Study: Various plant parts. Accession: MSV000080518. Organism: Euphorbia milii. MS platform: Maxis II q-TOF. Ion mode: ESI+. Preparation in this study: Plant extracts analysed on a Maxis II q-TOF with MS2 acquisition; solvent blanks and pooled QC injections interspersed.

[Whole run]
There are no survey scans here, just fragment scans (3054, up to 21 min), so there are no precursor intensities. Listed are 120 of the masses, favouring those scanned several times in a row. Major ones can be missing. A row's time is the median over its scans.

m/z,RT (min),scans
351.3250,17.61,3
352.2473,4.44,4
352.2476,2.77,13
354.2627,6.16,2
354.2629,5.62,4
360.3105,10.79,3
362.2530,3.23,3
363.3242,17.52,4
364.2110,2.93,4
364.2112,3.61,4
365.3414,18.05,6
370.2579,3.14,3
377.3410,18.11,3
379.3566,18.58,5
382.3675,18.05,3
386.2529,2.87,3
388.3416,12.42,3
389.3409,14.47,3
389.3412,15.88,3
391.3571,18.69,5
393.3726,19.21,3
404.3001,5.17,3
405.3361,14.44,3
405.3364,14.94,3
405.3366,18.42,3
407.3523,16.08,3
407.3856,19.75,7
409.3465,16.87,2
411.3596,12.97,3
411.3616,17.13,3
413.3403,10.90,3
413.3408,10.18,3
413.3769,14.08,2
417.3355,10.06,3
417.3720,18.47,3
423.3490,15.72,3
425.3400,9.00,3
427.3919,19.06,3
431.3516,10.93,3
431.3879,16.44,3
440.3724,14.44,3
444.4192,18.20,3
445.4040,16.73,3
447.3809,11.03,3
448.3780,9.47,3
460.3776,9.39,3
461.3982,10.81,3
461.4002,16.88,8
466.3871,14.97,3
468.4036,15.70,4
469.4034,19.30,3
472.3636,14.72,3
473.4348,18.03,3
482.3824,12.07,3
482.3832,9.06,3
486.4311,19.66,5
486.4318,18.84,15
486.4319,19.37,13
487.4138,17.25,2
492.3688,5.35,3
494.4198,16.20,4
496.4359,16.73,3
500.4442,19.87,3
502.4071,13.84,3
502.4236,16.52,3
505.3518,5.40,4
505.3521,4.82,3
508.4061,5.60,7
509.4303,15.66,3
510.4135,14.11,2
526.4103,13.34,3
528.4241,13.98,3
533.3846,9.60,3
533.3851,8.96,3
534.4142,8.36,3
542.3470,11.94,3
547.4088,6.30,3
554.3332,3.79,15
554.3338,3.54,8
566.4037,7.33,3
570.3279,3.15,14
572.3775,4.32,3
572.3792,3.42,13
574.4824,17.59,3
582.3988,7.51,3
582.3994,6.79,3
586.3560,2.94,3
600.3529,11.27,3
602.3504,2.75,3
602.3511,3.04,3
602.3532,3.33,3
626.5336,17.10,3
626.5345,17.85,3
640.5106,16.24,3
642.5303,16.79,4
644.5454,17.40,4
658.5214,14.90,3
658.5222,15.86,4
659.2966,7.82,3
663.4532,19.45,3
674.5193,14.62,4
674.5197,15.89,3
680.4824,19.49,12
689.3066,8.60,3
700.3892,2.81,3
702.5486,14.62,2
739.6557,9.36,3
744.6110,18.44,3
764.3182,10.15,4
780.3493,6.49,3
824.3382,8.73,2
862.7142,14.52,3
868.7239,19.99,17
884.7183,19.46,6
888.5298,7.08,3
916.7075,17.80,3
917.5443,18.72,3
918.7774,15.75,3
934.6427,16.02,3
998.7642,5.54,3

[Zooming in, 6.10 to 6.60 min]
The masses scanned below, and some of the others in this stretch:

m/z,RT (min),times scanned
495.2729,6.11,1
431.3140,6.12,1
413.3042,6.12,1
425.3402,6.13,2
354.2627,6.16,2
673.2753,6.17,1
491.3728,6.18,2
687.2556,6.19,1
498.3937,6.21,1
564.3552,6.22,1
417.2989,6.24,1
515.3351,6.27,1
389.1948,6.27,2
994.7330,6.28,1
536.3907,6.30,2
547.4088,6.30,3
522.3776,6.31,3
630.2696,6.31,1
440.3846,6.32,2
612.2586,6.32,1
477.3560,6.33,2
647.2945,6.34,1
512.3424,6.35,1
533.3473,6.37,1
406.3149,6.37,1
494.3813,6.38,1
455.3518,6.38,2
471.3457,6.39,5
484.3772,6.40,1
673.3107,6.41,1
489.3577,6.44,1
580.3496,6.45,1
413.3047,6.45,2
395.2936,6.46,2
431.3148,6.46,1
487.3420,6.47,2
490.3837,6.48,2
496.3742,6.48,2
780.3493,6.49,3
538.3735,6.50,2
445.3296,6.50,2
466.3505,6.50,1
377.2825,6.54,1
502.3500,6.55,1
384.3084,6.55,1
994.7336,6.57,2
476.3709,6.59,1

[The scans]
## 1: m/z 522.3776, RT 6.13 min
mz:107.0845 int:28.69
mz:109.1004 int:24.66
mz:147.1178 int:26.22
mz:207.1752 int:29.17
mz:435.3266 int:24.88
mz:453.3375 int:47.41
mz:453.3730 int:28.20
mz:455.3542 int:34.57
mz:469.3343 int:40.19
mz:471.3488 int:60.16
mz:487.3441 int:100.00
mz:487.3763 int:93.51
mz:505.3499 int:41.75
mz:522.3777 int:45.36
Ion formula probably C30H52NO6+. Estimated probability 0.66.
Peak formulas, by exact mass:
107.0845 C8H11+
109.1004 C8H13+
147.1178 C11H15+
207.1752 C14H23O+
469.3343 C30H45O4+
487.3441 C30H47O5+
505.3499 C30H49O6+
522.3777 C30H52NO6+ precursor

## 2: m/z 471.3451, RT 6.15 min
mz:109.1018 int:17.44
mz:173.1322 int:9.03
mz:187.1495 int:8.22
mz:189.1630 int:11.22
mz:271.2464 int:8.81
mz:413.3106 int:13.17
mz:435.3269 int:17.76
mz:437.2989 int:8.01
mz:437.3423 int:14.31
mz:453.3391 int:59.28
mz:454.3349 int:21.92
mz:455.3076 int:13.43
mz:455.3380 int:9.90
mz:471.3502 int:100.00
Composition C30H47O4+; not identified further. Estimated probability 0.94.
Peak formulas, by exact mass:
109.1018 C8H13+
173.1322 C13H17+
187.1495 C14H19+
189.1630 C14H21+
435.3269 C30H43O2+
453.3391 C30H45O3+
471.3502 C30H47O4+ precursor

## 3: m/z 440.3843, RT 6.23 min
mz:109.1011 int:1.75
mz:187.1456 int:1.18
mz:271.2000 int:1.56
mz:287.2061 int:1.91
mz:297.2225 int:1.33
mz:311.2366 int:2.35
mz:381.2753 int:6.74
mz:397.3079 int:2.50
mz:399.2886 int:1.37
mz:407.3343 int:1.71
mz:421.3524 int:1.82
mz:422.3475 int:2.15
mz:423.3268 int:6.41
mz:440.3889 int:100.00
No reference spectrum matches. No confident formula.

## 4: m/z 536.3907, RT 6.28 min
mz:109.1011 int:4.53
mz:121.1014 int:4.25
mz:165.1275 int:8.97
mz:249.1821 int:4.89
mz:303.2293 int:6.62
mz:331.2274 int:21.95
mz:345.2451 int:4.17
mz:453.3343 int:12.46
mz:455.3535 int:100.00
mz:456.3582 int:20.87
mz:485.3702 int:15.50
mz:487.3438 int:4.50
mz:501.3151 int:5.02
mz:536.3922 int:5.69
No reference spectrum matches. Candidate ion formulas, none certain: C31H54NO6+, score 0.28.

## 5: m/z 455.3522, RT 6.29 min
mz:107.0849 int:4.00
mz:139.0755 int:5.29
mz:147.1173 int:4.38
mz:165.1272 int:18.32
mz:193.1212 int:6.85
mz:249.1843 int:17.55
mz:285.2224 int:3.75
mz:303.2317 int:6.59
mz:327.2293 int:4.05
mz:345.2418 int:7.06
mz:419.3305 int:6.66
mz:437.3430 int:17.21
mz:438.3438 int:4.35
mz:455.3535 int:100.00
Composition C30H47O3+; not identified further. Estimated probability 1.00.
Peak formulas, by exact mass:
107.0849 C8H11+
139.0755 C8H11O2+
147.1173 C11H15+
165.1272 C11H17O+
193.1212 C12H17O2+
249.1843 C16H25O2+
285.2224 C20H29O+
303.2317 C20H31O2+
327.2293 C22H31O2+
345.2418 C22H33O3+
419.3305 C30H43O+
437.3430 C30H45O2+
455.3535 C30H47O3+ precursor

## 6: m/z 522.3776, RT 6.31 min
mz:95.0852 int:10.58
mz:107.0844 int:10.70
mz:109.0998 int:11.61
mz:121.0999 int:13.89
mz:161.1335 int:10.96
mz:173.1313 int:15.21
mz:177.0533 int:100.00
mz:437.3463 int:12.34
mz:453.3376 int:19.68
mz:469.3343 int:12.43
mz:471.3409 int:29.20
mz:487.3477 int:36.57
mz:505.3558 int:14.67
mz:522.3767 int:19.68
Ion formula probably C30H52NO6+. Estimated probability 0.66.
Peak formulas, by exact mass:
95.0852 C7H11+
107.0844 C8H11+
109.0998 C8H13+
173.1313 C13H17+
177.0533 C10H9O3+
469.3343 C30H45O4+
505.3558 C30H49O6+
522.3767 C30H52NO6+ precursor

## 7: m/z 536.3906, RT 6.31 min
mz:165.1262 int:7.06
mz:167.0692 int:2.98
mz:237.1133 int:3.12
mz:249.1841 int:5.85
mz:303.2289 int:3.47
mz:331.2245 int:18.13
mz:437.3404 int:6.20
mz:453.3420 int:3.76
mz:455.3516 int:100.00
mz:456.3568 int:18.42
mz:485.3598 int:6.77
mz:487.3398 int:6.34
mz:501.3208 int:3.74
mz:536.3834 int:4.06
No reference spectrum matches. Candidate ion formulas, none certain: C31H54NO6+, score 0.28.

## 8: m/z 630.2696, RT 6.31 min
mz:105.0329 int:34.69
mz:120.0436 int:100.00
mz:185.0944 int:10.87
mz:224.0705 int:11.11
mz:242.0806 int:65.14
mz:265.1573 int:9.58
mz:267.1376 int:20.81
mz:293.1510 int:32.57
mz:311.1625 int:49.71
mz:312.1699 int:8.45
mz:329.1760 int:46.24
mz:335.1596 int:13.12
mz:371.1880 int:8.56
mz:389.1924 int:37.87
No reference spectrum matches. Candidate ion formulas, none certain: C36H40NO9+, score 0.13.

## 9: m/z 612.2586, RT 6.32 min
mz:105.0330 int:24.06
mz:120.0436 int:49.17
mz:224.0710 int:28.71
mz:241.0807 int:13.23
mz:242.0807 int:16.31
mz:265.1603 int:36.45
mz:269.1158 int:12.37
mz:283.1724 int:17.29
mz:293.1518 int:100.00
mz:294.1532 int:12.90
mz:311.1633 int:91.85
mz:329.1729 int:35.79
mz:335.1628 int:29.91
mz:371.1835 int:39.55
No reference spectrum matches. Candidate ion formulas, none certain: C36H38NO8+, score 0.12.

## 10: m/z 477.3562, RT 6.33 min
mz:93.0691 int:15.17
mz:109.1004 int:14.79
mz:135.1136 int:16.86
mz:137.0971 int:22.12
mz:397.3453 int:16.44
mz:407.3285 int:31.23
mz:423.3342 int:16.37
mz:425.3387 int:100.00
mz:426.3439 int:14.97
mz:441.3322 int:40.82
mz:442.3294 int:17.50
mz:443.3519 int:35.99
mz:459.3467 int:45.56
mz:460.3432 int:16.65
Composition C29H49O5+; not identified further.

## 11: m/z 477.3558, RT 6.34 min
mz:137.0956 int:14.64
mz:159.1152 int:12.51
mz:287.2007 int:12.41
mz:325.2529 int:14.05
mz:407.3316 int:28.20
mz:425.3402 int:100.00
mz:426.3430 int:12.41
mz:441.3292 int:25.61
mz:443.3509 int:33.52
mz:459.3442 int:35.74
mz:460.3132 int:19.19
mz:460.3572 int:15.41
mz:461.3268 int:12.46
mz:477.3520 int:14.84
Ion formula probably C29H49O5+.

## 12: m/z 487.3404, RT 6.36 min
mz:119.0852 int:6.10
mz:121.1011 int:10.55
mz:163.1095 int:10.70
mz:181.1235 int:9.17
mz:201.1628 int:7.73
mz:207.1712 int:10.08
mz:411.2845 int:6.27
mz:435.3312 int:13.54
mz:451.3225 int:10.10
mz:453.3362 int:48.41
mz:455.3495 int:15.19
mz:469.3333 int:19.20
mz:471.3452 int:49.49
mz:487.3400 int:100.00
Ion formula probably C30H47O5+.

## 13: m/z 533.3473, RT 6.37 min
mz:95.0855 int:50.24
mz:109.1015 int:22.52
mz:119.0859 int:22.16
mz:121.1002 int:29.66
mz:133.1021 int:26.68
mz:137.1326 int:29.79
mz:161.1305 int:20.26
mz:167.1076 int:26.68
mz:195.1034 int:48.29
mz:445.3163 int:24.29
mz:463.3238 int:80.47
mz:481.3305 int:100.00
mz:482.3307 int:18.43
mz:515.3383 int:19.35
Composition C31H49O7+; not identified further. Estimated probability 0.95.
Peak formulas, by exact mass:
95.0855 C7H11+
109.1015 C8H13+
119.0859 C9H11+
137.1326 C10H17+
167.1076 C10H15O2+
195.1034 C11H15O3+
445.3163 C24H45O7+
515.3383 C31H47O6+

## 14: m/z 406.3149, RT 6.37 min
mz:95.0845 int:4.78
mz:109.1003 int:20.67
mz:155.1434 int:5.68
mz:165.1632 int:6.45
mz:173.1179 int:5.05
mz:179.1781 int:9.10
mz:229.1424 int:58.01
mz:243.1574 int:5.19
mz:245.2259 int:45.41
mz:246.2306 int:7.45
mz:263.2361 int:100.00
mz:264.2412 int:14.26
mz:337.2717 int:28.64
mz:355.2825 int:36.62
Ion C21H44NO6+, likely [M+NH4]+ of C21H40O6; structure open. Estimated probability 0.98.
Peak formulas, by exact mass:
95.0845 C7H11+
109.1003 C8H13+
155.1434 C10H19O+
165.1632 C12H21+
173.1179 C9H17O3+
179.1781 C13H23+
245.2259 C18H29+
263.2361 C18H31O+

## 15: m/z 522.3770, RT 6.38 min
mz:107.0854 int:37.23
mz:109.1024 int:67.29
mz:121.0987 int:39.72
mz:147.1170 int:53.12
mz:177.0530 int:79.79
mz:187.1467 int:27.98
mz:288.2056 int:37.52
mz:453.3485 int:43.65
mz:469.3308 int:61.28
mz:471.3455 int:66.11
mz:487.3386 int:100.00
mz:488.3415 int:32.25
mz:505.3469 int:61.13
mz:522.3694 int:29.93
Ion formula probably C30H52NO6+. Estimated probability 0.66.
Peak formulas, by exact mass:
107.0854 C8H11+
109.1024 C8H13+
147.1170 C11H15+
177.0530 C10H9O3+
187.1467 C14H19+
469.3308 C30H45O4+
487.3386 C30H47O5+
505.3469 C30H49O6+

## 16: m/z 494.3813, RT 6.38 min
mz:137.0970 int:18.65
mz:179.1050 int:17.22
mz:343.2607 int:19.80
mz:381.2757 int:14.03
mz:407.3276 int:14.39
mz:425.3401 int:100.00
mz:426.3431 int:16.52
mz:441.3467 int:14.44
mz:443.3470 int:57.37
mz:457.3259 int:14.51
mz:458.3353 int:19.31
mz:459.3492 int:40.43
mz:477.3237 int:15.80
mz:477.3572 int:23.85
Ion formula probably C29H52NO5+. This scan alone may not settle the call.

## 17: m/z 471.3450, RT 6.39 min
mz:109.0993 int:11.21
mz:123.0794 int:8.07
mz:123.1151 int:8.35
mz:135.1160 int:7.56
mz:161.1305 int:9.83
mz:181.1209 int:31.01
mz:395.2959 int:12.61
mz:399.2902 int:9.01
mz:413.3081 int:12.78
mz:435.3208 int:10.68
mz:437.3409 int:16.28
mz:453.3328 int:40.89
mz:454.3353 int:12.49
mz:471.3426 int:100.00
Ion formula probably C30H47O4+. Estimated probability 0.84.
Peak formulas, by exact mass:
109.0993 C8H13+
123.0794 C8H11O+
123.1151 C9H15+
135.1160 C10H15+
181.1209 C11H17O2+
395.2959 C27H39O2+
399.2902 C26H39O3+
413.3081 C27H41O3+
435.3208 C30H43O2+
453.3328 C30H45O3+
471.3426 C30H47O4+ precursor

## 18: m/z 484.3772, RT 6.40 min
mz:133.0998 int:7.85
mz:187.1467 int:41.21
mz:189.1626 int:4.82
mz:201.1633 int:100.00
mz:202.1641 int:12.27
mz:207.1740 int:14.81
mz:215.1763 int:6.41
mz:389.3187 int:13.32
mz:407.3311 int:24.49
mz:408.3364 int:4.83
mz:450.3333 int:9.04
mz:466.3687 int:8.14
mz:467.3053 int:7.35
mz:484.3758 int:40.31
Composition C31H50NO3+; not identified further. Estimated probability 0.94.
Peak formulas, by exact mass:
187.1467 C14H19+
189.1626 C14H21+
201.1633 C15H21+
207.1740 C14H23O+
389.3187 C29H41+
407.3311 C29H43O+
450.3333 C30H44NO2+
466.3687 C31H48NO2+
484.3758 C31H50NO3+ precursor

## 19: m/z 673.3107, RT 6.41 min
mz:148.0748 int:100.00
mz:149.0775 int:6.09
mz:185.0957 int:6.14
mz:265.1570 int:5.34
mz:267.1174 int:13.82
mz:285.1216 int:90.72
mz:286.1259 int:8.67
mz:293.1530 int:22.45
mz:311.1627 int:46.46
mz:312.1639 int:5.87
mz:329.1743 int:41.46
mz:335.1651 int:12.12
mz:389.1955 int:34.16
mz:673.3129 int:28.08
Ion C38H45N2O9+, likely [M+H]+ of C38H44N2O9; structure open. Estimated probability 0.74.
Peak formulas, by exact mass:
148.0748 C9H10NO+
185.0957 C13H13O+
285.1216 C16H17N2O3+
293.1530 C20H21O2+
329.1743 C20H25O4+
335.1651 C22H23O3+
673.3129 C38H45N2O9+ precursor
Chance of each structure for C38H44N2O9 [M+H]+:
0.11 CC(=O)OC12C(OC(=O)c3ccccc3NC(=O)c3ccccc3N(C)C)C(C)C3(O)C(C=C(C)C(O)C4(O)C(=O)C(C)=CC43)C1C2(C)C (in silico)
0.89 none of these

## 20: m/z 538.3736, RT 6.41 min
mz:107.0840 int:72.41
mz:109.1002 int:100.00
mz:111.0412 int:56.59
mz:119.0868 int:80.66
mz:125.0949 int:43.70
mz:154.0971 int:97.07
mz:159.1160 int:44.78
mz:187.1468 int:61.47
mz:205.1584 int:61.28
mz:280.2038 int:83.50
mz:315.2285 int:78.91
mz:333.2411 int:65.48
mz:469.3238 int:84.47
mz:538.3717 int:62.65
Ion formula probably C30H52NO7+. This scan alone may not settle the call. Estimated probability 0.81.
Peak formulas, by exact mass:
107.0840 C8H11+
109.1002 C8H13+
119.0868 C9H11+
125.0949 C8H13O+
159.1160 C12H15+
187.1468 C14H19+
205.1584 C14H21O+
280.2038 C20H26N+
315.2285 C21H31O2+
333.2411 C21H33O3+
538.3717 C30H52NO7+ precursor

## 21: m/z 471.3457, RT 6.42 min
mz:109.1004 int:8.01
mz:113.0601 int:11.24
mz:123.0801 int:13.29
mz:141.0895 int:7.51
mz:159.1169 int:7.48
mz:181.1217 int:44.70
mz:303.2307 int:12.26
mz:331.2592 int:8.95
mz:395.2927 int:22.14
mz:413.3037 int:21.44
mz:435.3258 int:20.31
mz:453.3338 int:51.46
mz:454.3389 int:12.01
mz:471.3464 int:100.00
Composition C30H47O4+; not identified further. Estimated probability 1.00.
Peak formulas, by exact mass:
109.1004 C8H13+
113.0601 C6H9O2+
123.0801 C8H11O+
141.0895 C8H13O2+
159.1169 C12H15+
181.1217 C11H17O2+
303.2307 C20H31O2+
331.2592 C22H35O2+
395.2927 C27H39O2+
413.3037 C27H41O3+
435.3258 C30H43O2+
453.3338 C30H45O3+
471.3464 C30H47O4+ precursor

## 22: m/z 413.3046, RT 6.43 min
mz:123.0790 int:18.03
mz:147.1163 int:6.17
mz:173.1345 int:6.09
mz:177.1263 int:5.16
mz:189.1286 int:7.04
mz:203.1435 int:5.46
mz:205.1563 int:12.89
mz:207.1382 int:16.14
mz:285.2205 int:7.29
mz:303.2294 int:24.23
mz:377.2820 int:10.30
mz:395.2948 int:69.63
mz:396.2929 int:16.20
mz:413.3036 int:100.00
Ion formula probably C27H41O3+. Estimated probability 0.86.
Peak formulas, by exact mass:
123.0790 C8H11O+
147.1163 C11H15+
177.1263 C12H17O+
189.1286 C13H17O+
203.1435 C14H19O+
205.1563 C14H21O+
207.1382 C13H19O2+
285.2205 C20H29O+
303.2294 C20H31O2+
377.2820 C27H37O+
395.2948 C27H39O2+
413.3036 C27H41O3+ precursor
Chance of each structure for C27H40O3 [M+H]+:
0.10 CC(CO)CC1=C2CC3C4CC=C5CC(O)CCC5(C)C4CCC3(C)C2C(C)C1=O
0.90 none of these

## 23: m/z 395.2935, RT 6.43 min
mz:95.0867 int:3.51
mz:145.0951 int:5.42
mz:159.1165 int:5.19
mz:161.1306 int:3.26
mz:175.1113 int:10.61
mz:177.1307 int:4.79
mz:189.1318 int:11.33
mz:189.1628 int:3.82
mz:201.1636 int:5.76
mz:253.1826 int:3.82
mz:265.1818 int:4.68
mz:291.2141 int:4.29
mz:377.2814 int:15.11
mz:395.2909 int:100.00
Ion formula probably C27H39O2+.

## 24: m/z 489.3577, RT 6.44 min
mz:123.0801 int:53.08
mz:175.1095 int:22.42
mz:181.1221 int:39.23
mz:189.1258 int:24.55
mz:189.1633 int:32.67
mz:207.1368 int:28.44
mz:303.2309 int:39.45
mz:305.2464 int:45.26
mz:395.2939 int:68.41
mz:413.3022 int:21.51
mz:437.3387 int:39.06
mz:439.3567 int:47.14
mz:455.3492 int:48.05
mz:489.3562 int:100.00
Composition C30H49O5+; not identified further. Estimated probability 0.94.
Peak formulas, by exact mass:
123.0801 C8H11O+
175.1095 C12H15O+
181.1221 C11H17O2+
189.1258 C13H17O+
189.1633 C14H21+
207.1368 C13H19O2+
303.2309 C20H31O2+
305.2464 C20H33O2+
395.2939 C27H39O2+
413.3022 C27H41O3+
489.3562 C30H49O5+ precursor

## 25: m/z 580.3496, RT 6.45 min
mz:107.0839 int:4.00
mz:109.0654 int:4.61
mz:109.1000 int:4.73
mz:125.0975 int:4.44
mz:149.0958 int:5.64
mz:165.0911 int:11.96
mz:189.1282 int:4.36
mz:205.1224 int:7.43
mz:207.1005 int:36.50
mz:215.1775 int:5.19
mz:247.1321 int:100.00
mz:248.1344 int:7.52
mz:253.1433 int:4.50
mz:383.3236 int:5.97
Ion formula probably C31H50NO9+. Estimated probability 0.69.
Peak formulas, by exact mass:
107.0839 C8H11+
109.0654 C7H9O+
109.1000 C8H13+
125.0975 C8H13O+
149.0958 C10H13O+
165.0911 C10H13O2+
189.1282 C13H17O+
205.1224 C13H17O2+
207.1005 C12H15O3+
215.1775 C16H23+
247.1321 C15H19O3+
253.1433 C14H21O4+

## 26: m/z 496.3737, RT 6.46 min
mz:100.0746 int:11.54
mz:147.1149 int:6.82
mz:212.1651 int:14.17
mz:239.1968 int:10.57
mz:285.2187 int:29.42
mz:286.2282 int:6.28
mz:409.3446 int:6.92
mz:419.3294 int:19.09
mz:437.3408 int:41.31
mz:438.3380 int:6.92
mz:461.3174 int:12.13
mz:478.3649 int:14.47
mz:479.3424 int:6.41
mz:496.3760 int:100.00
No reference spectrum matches. Candidate ion formulas, none certain: C27H50N3O5+, score 0.62. Top candidate: [M+H]+ of C27H49N3O5. If C27H50N3O5+: assigned product ions: 479.3424 C27H47N2O5+, 478.3649 C27H48N3O4+, 437.3408 C25H45N2O4+, 419.3294 C25H43N2O3+, 285.2187 C15H29N2O3+, 212.1651 C12H22NO2+, 147.1149 C11H15+, 100.0746 C5H10NO+. Mass differences fit NH3 to 479.3424, H2O to 478.3649.

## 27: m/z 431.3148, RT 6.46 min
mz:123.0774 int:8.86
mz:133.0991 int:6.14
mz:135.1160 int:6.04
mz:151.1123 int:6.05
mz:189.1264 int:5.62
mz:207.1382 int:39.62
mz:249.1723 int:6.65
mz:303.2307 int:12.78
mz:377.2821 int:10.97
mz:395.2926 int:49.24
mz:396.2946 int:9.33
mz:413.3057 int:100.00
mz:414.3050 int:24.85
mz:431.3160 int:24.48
Composition C27H43O4+; not identified further. Estimated probability 0.98.
Peak formulas, by exact mass:
135.1160 C10H15+
151.1123 C10H15O+
189.1264 C13H17O+
207.1382 C13H19O2+
303.2307 C20H31O2+
377.2821 C27H37O+
395.2926 C27H39O2+
413.3057 C27H41O3+
431.3160 C27H43O4+ precursor

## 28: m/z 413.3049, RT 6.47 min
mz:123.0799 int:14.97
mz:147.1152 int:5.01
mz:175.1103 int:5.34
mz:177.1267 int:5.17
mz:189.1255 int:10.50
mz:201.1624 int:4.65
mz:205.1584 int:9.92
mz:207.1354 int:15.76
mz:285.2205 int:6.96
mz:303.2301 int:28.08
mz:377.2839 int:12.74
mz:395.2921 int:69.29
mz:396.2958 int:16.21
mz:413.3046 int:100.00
Ion formula probably C27H41O3+. Estimated probability 0.80.
Peak formulas, by exact mass:
123.0799 C8H11O+
147.1152 C11H15+
175.1103 C12H15O+
177.1267 C12H17O+
189.1255 C13H17O+
201.1624 C15H21+
205.1584 C14H21O+
207.1354 C13H19O2+
285.2205 C20H29O+
303.2301 C20H31O2+
377.2839 C27H37O+
395.2921 C27H39O2+
413.3046 C27H41O3+ precursor

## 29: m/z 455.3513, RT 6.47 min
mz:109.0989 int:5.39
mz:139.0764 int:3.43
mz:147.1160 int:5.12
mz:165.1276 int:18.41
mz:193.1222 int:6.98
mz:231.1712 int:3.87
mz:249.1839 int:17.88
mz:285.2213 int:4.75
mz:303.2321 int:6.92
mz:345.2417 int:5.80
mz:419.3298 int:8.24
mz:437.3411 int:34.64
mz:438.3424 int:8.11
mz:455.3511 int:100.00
Composition C30H47O3+; not identified further. Estimated probability 1.00.
Peak formulas, by exact mass:
139.0764 C8H11O2+
147.1160 C11H15+
165.1276 C11H17O+
193.1222 C12H17O2+
231.1712 C16H23O+
249.1839 C16H25O2+
285.2213 C20H29O+
303.2321 C20H31O2+
345.2417 C22H33O3+
419.3298 C30H43O+
437.3411 C30H45O2+
455.3511 C30H47O3+ precursor

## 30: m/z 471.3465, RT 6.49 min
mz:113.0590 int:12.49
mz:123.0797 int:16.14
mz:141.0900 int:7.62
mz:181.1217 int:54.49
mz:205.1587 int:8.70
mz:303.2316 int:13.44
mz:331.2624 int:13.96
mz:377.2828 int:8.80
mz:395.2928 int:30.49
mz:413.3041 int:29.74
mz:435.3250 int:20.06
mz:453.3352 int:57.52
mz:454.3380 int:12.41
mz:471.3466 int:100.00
Composition C30H47O4+; not identified further. Estimated probability 1.00.
Peak formulas, by exact mass:
113.0590 C6H9O2+
123.0797 C8H11O+
141.0900 C8H13O2+
181.1217 C11H17O2+
205.1587 C14H21O+
303.2316 C20H31O2+
331.2624 C22H35O2+
377.2828 C27H37O+
395.2928 C27H39O2+
413.3041 C27H41O3+
435.3250 C30H43O2+
453.3352 C30H45O3+
471.3466 C30H47O4+ precursor

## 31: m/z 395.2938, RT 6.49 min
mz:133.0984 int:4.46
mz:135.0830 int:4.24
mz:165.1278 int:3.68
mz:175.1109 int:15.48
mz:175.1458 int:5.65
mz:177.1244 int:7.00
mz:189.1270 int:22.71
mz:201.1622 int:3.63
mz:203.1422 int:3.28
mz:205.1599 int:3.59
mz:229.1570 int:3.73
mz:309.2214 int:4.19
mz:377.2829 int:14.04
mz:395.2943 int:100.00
Ion formula probably C27H39O2+. Estimated probability 0.57.
Peak formulas, by exact mass:
165.1278 C11H17O+
175.1109 C12H15O+
175.1458 C13H19+
189.1270 C13H17O+
201.1622 C15H21+
203.1422 C14H19O+
205.1599 C14H21O+
229.1570 C16H21O+
309.2214 C22H29O+
377.2829 C27H37O+
395.2943 C27H39O2+ precursor

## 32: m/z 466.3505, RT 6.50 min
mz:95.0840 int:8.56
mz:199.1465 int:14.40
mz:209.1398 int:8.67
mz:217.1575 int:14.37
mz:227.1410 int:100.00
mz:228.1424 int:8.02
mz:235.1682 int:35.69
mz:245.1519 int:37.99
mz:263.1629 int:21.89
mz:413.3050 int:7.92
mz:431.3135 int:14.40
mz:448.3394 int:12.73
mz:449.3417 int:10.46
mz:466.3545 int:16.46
Formula only (level 4): C27H47NO5, [M+H]+.
Peak formulas, by exact mass:
95.0840 C7H11+
199.1465 C15H19+
209.1398 C9H21O5+
217.1575 C15H21O+
227.1410 C16H19O+
235.1682 C15H23O2+
245.1519 C16H21O2+
263.1629 C16H23O3+
413.3050 C27H41O3+
431.3135 C27H43O4+
448.3394 C27H46NO4+
466.3545 C27H48NO5+ precursor

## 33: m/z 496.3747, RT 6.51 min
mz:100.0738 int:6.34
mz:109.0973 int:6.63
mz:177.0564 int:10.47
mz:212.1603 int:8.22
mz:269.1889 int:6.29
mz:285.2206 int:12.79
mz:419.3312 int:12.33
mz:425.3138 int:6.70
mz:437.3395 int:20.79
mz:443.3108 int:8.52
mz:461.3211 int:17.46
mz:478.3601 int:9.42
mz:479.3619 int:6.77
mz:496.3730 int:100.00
Ion formula probably C32H50NO3+. Another ion of the same compound would help confirm this. Estimated probability 0.69.
Peak formulas, by exact mass:
100.0738 C5H10NO+
269.1889 C19H25O+
285.2206 C20H29O+
419.3312 C30H43O+
437.3395 C30H45O2+
496.3730 C32H50NO3+ precursor

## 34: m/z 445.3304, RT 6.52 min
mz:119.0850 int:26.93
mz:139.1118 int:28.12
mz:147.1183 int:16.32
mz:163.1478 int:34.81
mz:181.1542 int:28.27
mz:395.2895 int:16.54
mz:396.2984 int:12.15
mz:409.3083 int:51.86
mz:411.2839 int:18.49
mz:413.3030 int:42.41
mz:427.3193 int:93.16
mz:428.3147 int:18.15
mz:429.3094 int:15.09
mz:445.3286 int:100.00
Ion formula probably C28H45O4+. This scan alone may not settle the call. Estimated probability 0.87.
Peak formulas, by exact mass:
119.0850 C9H11+
139.1118 C9H15O+
147.1183 C11H15+
163.1478 C12H19+
395.2895 C27H39O2+
409.3083 C28H41O2+
411.2839 C27H39O3+
413.3030 C27H41O3+
427.3193 C28H43O3+
445.3286 C28H45O4+ precursor

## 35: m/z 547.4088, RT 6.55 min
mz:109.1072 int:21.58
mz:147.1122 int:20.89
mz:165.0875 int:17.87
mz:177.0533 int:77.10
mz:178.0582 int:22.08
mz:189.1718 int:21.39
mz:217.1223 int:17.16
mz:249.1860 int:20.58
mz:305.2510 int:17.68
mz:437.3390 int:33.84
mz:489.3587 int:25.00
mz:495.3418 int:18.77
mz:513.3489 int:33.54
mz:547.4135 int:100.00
Composition C32H55N2O5+; not identified further. Another ion of the same compound would help confirm this. Estimated probability 0.98.
Peak formulas, by exact mass:
147.1122 C6H15N2O2+
165.0875 C5H13N2O4+
177.0533 C10H9O3+
217.1223 C14H17O2+
249.1860 C16H25O2+
489.3587 C30H49O5+
547.4135 C32H55N2O5+ precursor

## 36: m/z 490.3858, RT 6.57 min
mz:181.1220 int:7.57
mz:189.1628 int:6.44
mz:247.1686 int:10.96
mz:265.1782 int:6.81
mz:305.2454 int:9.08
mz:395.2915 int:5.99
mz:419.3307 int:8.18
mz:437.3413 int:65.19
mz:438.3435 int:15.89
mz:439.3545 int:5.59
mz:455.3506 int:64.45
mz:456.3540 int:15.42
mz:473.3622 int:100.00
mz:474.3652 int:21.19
Ion C30H52NO4+, likely [M+NH4]+ of C30H48O4; structure open. Estimated probability 0.96.
Peak formulas, by exact mass:
181.1220 C11H17O2+
189.1628 C14H21+
247.1686 C16H23O2+
265.1782 C16H25O3+
305.2454 C20H33O2+
395.2915 C27H39O2+
419.3307 C30H43O+
437.3413 C30H45O2+
455.3506 C30H47O3+
473.3622 C30H49O4+

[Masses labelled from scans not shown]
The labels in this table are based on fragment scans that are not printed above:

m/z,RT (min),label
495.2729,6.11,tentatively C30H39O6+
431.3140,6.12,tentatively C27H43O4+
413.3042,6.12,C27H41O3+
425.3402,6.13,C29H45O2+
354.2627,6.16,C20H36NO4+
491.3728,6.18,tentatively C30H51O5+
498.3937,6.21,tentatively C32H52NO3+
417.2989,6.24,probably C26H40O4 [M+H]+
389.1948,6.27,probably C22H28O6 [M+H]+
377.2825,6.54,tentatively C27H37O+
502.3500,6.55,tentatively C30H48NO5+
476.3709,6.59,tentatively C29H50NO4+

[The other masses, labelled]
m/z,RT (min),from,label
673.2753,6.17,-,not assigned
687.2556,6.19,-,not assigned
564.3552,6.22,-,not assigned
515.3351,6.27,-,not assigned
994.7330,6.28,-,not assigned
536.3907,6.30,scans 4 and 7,not assigned
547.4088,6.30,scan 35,probably C32H55N2O5+
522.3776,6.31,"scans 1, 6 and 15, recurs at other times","tentatively C30H52NO6+ (perhaps background, or a peak's tail)"
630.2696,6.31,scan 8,not assigned
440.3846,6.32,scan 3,not assigned
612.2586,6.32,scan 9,not assigned
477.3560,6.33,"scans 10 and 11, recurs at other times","probably C29H49O5+ (perhaps background, or a peak's tail)"
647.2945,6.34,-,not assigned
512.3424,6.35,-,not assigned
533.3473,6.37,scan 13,C31H49O7+
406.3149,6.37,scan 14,probably C21H40O6 [M+NH4]+
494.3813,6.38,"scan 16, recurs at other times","tentatively C29H52NO5+ (perhaps background, or a peak's tail)"
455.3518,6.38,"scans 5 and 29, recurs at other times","C30H47O3+ (perhaps background, or a peak's tail)"
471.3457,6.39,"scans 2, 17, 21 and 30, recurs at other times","C30H47O4+ (perhaps background, or a peak's tail)"
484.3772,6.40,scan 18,C31H50NO3+
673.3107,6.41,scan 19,probably C38H44N2O9 [M+H]+
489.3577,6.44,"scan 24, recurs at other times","C30H49O5+ (perhaps background, or a peak's tail)"
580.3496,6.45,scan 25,tentatively C31H50NO9+
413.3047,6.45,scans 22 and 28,tentatively C27H41O3+
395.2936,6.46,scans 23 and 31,tentatively C27H39O2+
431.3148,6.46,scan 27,C27H43O4+
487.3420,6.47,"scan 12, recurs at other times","tentatively C30H47O5+ (perhaps background, or a peak's tail)"
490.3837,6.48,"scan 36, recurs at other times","probably C30H48O4 [M+NH4]+ (perhaps background, or a peak's tail)"
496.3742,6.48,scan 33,tentatively C32H50NO3+
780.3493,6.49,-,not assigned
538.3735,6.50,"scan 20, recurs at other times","tentatively C30H52NO7+ (perhaps background, or a peak's tail)"
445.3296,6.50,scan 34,tentatively C28H45O4+
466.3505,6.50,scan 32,probably C27H47NO5 [M+H]+
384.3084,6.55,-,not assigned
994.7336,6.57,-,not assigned